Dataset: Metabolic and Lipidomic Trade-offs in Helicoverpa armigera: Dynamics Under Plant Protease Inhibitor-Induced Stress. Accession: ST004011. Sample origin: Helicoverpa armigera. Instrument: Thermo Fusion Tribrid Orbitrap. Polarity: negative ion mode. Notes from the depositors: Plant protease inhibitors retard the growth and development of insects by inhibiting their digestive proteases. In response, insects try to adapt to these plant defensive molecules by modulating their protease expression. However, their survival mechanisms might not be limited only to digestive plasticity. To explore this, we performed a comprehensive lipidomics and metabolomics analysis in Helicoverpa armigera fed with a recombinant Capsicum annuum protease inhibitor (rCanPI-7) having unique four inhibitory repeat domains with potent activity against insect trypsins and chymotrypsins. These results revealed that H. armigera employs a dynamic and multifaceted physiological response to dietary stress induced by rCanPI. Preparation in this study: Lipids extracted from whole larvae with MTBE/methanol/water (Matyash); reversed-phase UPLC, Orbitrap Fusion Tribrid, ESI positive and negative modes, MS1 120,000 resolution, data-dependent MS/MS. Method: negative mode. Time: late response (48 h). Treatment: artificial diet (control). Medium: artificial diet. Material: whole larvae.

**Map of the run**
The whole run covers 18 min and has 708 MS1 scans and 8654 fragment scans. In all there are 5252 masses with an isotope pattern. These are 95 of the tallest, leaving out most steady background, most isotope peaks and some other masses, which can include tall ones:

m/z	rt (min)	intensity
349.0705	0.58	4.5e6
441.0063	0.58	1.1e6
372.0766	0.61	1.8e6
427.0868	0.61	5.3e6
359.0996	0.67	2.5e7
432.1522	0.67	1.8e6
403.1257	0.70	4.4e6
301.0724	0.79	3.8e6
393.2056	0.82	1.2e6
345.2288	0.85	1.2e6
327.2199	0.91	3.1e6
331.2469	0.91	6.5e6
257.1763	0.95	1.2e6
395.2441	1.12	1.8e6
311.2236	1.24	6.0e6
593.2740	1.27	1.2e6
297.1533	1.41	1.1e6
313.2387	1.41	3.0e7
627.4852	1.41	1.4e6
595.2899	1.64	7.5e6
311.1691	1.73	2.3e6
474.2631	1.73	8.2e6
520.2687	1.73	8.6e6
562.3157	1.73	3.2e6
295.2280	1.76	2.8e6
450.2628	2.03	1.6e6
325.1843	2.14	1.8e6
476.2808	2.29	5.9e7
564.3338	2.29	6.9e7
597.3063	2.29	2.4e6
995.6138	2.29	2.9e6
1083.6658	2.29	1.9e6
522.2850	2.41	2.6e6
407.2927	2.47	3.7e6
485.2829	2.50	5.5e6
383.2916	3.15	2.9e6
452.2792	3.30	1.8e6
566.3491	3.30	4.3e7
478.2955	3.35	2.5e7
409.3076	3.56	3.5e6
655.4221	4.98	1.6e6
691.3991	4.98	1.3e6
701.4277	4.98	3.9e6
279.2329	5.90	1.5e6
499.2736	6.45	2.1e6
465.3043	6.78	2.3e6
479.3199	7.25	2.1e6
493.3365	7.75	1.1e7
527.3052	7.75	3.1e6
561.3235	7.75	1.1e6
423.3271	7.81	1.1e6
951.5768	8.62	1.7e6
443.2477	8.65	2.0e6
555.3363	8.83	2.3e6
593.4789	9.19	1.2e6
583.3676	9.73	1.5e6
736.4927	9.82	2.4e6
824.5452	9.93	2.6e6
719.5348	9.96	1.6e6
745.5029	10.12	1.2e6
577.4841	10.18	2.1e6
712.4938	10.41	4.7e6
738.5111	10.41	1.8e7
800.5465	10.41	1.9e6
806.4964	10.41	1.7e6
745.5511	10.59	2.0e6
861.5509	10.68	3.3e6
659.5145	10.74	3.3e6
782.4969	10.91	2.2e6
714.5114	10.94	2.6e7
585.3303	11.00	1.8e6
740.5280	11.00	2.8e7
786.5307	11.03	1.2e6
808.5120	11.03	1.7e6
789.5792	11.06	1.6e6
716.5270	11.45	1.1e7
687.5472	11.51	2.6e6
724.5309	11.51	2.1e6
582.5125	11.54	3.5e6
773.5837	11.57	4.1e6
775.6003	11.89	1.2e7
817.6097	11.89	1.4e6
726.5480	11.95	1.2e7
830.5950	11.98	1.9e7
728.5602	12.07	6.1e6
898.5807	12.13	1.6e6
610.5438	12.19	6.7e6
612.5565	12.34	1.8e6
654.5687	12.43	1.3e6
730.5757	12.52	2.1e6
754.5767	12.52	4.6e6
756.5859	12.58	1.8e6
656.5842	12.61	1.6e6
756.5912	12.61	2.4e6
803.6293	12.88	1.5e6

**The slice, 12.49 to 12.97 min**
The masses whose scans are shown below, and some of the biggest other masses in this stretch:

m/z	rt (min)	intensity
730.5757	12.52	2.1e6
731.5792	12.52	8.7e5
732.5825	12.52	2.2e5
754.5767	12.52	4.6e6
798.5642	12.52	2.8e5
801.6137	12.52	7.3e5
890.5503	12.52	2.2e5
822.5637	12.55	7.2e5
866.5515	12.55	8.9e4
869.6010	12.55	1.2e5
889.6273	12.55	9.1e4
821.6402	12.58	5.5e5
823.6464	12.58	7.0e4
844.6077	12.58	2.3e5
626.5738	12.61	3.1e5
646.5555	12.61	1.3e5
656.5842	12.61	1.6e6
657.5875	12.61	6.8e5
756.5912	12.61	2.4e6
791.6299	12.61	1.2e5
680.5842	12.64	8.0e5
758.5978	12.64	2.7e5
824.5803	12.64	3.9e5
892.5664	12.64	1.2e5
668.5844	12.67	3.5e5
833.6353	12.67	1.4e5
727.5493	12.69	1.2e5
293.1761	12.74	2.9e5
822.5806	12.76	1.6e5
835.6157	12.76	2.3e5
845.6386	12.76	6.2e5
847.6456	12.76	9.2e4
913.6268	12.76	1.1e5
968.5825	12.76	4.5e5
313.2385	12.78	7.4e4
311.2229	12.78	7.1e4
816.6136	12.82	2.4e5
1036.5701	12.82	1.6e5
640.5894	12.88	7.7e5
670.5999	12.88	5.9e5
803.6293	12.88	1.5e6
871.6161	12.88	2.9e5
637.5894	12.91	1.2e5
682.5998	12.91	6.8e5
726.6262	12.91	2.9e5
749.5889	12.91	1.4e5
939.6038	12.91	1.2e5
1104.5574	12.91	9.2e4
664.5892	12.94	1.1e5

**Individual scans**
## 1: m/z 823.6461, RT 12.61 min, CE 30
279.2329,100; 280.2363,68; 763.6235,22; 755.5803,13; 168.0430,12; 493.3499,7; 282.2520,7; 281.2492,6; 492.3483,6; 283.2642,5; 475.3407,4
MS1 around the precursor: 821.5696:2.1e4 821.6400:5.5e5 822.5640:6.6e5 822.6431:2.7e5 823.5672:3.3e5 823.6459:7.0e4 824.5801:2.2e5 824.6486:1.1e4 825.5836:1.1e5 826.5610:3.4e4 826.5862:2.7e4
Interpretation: Tentatively the lipid SM 38:0;O3 (C43H89N2O7P, [M+HCOO]-). The selected precursor is its M+2 isotope peak. Estimated probability 0.60. The spectrum may be mixed.

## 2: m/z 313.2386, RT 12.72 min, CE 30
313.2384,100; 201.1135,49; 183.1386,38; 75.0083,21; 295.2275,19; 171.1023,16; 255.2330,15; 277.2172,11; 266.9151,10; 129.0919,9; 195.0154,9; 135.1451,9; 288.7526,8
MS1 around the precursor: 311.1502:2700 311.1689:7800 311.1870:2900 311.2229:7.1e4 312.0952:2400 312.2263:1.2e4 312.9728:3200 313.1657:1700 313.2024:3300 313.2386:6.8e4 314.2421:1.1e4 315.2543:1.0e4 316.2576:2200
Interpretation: Likely the lipid FA 18:1;O2 (C18H34O4, [M-H]-). Estimated probability 0.78.
Annotated peaks: 75.0083 = C2H3O3- | 129.0919 = C7H13O2- | 171.1023 = C9H15O3- | 183.1386 = C11H19O2- | 201.1135 = C10H17O4- | 255.2330 = C16H31O2- (C2H2O2 lost) | 277.2172 = C18H29O2- (2 H2O lost) | 295.2275 = C18H31O3- (H2O lost) | 313.2384 = C18H33O4- (precursor)

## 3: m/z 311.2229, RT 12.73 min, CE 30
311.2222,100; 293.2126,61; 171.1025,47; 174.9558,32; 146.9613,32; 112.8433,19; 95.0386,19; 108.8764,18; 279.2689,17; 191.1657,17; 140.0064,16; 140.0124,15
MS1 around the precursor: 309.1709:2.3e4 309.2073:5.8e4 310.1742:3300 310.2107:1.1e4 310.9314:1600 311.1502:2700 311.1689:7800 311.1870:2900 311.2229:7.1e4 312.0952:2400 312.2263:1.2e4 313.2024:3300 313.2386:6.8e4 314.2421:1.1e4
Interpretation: Ion formula C18H31O4-; adduct and structure open.

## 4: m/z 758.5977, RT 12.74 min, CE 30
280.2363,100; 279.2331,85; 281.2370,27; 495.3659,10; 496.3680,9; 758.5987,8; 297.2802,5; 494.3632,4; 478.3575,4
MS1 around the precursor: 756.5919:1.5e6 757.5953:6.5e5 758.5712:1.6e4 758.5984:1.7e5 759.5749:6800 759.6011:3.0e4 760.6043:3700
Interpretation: Best ion formula, uncertain: C43H83NO7P-. The selected precursor is its M+2 isotope peak.

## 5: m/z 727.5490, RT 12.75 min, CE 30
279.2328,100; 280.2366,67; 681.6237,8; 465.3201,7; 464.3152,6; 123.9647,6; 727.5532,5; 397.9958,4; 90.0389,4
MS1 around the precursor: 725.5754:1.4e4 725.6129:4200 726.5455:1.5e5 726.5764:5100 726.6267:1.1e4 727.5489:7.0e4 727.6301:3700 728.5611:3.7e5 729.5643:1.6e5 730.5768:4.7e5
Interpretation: Tentatively the lipid PE O-36:3 (C41H78NO7P, [M-H]-). The selected precursor is its M+1 isotope peak. Estimated probability 0.68.

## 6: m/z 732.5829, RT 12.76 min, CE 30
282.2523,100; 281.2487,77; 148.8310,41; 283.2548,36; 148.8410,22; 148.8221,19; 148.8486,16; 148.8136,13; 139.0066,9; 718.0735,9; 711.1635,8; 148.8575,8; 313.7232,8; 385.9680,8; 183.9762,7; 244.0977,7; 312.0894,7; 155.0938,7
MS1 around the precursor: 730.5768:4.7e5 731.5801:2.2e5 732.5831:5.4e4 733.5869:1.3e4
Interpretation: Ion formula C41H81NO7P-; adduct and structure open. The selected precursor is its M+2 isotope peak.

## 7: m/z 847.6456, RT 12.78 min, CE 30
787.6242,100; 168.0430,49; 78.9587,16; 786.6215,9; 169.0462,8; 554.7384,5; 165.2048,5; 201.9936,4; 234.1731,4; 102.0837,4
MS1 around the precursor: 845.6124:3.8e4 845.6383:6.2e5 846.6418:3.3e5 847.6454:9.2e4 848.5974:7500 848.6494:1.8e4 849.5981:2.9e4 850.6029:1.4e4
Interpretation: Tentatively the lipid SM 40:2;O3 (C45H89N2O7P, [M+HCOO]-). The selected precursor is its M+2 isotope peak. Estimated probability 0.70.

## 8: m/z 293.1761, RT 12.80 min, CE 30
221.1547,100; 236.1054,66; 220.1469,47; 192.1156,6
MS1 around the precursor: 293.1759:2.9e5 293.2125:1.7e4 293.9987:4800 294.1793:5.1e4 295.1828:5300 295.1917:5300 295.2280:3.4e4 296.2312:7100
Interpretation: Tentative formulas, best first: C17H25O4- 0.89. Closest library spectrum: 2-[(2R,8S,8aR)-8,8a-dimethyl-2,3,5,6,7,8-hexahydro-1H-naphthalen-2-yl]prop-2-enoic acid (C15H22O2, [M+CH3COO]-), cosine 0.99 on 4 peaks; too weak to name it.

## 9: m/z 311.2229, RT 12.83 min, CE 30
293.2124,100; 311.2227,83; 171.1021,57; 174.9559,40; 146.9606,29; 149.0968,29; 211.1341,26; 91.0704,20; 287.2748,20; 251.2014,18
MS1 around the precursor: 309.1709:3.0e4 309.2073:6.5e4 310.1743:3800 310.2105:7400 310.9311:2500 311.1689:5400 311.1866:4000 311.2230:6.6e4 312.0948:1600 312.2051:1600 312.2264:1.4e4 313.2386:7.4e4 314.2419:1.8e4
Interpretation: Best ion formula, uncertain: C18H31O4-. Estimated probability 0.67.
Annotated peaks: 149.0968 = C10H13O- | 171.1021 = C9H15O3- | 211.1341 = C12H19O3- | 251.2014 = C16H27O2- (C2H4O2 lost) | 293.2124 = C18H29O3- (H2O lost) | 311.2227 = C18H31O4- (precursor)

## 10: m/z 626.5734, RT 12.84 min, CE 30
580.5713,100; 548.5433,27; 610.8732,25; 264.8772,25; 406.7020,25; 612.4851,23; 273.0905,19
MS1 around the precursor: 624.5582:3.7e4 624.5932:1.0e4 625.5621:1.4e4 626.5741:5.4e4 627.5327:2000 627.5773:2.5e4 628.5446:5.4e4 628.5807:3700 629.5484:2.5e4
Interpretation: Best ion formula, uncertain: C38H76NO5-. Estimated probability 0.83. Class: Sphingolipids.
Annotated peaks: 548.5433 = C36H70NO2- (C2H6O3 lost) | 580.5713 = C37H74NO3- (CH2O2 lost)

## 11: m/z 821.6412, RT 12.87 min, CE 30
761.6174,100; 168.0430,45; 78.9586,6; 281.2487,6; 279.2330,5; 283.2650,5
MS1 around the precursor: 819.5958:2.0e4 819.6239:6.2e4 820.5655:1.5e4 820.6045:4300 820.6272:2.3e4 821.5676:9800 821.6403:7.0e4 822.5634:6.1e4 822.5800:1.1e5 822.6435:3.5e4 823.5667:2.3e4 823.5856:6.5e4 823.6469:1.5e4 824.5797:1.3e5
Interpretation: Likely the lipid SM 38:0;O3 (C43H89N2O7P, [M+HCOO]-). Estimated probability 0.75.
Annotated peaks: 78.9586 = O3P- | 168.0430 = C4H11NO4P- | 279.2330 = C18H31O2- | 281.2487 = C18H33O2- | 283.2650 = C18H35O2- | 761.6174 = C42H86N2O7P- (C2H4O2 lost)

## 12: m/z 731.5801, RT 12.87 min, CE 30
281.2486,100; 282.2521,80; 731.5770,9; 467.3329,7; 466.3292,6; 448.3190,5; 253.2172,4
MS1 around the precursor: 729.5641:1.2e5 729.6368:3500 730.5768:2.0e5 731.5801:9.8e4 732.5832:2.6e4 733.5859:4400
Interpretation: Likely the lipid PE O-36:1 (C41H82NO7P, [M-H]-). The selected precursor is its M+1 isotope peak. Estimated probability 0.87.

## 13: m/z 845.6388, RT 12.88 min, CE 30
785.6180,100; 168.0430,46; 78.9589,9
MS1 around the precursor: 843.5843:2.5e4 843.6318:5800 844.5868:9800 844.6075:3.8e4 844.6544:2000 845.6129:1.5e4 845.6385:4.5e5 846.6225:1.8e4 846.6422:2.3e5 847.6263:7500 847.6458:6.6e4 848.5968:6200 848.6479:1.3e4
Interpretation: Tentatively the lipid SM 40:2;O3 (C45H89N2O7P, [M+HCOO]-). Estimated probability 0.83.
Annotated peaks: 78.9589 = O3P- | 168.0430 = C4H11NO4P- | 785.6180 = C44H86N2O7P- (C2H4O2 lost)

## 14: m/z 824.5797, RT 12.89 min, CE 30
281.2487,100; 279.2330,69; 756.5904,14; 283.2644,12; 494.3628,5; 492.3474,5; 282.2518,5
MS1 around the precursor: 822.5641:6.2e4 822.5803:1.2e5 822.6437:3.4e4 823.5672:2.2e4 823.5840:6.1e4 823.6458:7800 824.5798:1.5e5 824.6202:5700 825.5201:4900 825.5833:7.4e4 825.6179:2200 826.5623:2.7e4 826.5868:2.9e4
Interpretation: Tentatively the lipid PE O-38:2 (C43H84NO7P, [M-H+HCOONa]-). Another ion of the same compound would help confirm this. Estimated probability 0.64.
Annotated peaks: 279.2330 = C18H31O2- | 281.2487 = C18H33O2- | 283.2644 = C18H35O2- | 492.3474 = C25H51NO6P- | 494.3628 = C25H53NO6P-

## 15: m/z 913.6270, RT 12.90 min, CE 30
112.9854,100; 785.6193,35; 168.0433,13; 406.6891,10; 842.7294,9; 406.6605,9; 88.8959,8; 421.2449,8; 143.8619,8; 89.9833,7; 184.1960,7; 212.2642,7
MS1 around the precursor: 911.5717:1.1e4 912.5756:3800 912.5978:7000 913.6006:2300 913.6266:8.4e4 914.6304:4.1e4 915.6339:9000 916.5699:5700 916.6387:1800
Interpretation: Appears at about the same time as scan 13, and together they fit one molecule, C45H89N2O7P, as [M+HCOO]- there and [M+HCOO+HCOONa]- here. The ion is then C47H91N2NaO11P-.
Annotated peaks: 89.9833 = CNO4- | 112.9854 = C2H2NaO4-

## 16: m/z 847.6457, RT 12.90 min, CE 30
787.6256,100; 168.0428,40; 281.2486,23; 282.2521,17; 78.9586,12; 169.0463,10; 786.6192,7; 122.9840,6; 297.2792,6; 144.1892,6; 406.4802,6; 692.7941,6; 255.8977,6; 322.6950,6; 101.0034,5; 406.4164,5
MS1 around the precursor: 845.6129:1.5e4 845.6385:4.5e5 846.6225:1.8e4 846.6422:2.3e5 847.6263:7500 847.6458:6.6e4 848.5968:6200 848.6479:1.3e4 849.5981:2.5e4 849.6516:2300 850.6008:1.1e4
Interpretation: Tentatively the lipid SM 40:2;O3 (C45H89N2O7P, [M+HCOO]-). The selected precursor is its M+2 isotope peak. Estimated probability 0.71.

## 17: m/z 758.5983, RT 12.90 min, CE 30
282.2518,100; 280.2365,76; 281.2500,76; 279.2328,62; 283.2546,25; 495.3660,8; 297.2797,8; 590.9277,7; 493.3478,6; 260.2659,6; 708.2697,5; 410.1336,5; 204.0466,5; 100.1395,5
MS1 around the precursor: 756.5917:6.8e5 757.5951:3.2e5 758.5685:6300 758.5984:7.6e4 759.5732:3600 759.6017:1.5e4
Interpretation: Best ion formula, uncertain: C43H83NO7P-. The selected precursor is its M+2 isotope peak.

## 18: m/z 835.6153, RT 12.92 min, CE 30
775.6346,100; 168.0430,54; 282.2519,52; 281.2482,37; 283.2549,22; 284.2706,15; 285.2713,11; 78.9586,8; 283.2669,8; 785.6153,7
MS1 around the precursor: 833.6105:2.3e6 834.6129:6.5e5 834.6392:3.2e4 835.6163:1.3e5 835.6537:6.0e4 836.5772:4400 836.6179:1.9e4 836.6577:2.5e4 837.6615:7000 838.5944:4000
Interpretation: Best ion formula, uncertain: C44H88N2O10P-. Another ion of the same compound would help confirm this. Estimated probability 0.67.
Annotated peaks: 78.9586 = O3P- | 168.0430 = C4H11NO4P- | 281.2482 = C18H33O2-

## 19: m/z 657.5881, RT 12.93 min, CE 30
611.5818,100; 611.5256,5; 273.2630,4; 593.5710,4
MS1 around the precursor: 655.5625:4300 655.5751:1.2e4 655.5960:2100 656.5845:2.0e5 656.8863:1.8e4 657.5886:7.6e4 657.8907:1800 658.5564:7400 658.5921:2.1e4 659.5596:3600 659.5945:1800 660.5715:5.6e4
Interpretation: Ion formula C39H78NO6-; adduct and structure open. Estimated probability 0.98. Class: Sphingolipids. The selected precursor is its M+1 isotope peak.

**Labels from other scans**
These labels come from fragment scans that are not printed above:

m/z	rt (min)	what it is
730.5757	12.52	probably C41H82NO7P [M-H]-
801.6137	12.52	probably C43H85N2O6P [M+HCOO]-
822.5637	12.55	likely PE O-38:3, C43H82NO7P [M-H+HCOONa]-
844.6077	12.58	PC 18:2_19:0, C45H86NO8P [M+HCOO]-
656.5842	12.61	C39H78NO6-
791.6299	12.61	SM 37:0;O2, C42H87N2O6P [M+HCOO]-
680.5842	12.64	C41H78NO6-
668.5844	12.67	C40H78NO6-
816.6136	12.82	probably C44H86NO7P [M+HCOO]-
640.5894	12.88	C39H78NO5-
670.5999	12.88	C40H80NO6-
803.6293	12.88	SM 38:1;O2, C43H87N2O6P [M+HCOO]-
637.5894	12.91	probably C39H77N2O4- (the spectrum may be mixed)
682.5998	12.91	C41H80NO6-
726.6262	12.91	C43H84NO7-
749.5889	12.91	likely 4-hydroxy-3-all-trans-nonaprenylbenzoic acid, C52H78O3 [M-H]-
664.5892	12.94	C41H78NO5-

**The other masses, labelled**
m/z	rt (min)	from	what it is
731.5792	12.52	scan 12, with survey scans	probably an isotope peak of 730.5757
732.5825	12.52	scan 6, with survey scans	probably an isotope peak of 730.5757
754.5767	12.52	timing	probably [M-H]- of the molecule that gives 822.5637 (likely PE O-38:3)
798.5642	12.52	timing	probably [M-H+HCOONa]- of the molecule that gives 730.5757 (C41H82NO7P)
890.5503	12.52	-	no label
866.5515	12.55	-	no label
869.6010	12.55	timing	probably [M+HCOO+HCOONa]- of the molecule that gives 801.6137 (C43H85N2O6P)
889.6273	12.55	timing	probably [M+HCOO+HCOONa]- of the molecule that gives 821.6402 (likely SM 38:0;O3)
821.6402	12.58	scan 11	likely SM 38:0;O3, C43H89N2O7P [M+HCOO]-
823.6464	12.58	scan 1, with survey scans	probably an isotope peak of 821.6402
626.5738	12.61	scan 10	tentatively C38H76NO5-
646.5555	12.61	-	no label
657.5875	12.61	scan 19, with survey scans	probably an isotope peak of 656.5842
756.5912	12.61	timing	probably [M-H]- of the molecule that gives 824.5803 (tentatively PE O-38:2)
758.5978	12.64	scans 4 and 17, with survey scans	probably an isotope peak of 756.5912
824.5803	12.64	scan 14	tentatively PE O-38:2, C43H84NO7P [M-H+HCOONa]-
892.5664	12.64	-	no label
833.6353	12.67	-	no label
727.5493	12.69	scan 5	perhaps an isotope peak of C41H77NO7P-
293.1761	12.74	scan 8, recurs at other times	no label (perhaps background, or a peak's tail)
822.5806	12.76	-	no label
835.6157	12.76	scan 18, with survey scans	probably an isotope peak of 832.6085, and not the ion that its scan alone suggests
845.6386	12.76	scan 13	tentatively SM 40:2;O3, C45H89N2O7P [M+HCOO]-
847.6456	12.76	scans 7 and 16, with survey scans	probably an isotope peak of 845.6386
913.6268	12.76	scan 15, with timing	probably [M+HCOO+HCOONa]- of the molecule that gives 845.6386 (tentatively SM 40:2;O3)
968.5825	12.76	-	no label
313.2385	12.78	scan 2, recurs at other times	likely FA 18:1;O2, C18H34O4 [M-H]- (perhaps background, or a peak's tail)
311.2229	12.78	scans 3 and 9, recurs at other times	probably C18H31O4- (perhaps background, or a peak's tail)
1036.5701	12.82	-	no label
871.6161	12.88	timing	probably [M+HCOO+HCOONa]- of the molecule that gives 803.6293 (SM 38:1;O2)
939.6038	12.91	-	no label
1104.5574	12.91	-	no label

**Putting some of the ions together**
- At 12.52 min, 2 masses probably come from one molecule, C41H82NO7P: 730.5757 [M-H]- and 798.5642 [M-H+HCOONa]-.
- At 12.52 min, 2 masses probably come from one molecule, C43H85N2O6P: 801.6137 [M+HCOO]- and 869.6010 [M+HCOO+HCOONa]-.
- At 12.55 min, 2 masses probably come from one molecule, likely PE O-38:3 (C43H82NO7P): 822.5637 [M-H+HCOONa]- and 754.5767 [M-H]-.
- At 12.58 min, 2 masses probably come from one molecule, likely SM 38:0;O3 (C43H89N2O7P): 821.6402 [M+HCOO]- and 889.6273 [M+HCOO+HCOONa]-.
- At 12.64 min, 2 masses probably come from one molecule, tentatively PE O-38:2 (C43H84NO7P): 824.5803 [M-H+HCOONa]- and 756.5912 [M-H]-.
- At 12.76 min, 2 masses probably come from one molecule, tentatively SM 40:2;O3 (C45H89N2O7P): 845.6386 [M+HCOO]- and 913.6268 [M+HCOO+HCOONa]-.
- At 12.88 min, 2 masses probably come from one molecule, SM 38:1;O2 (C43H87N2O6P): 803.6293 [M+HCOO]- and 871.6161 [M+HCOO+HCOONa]-.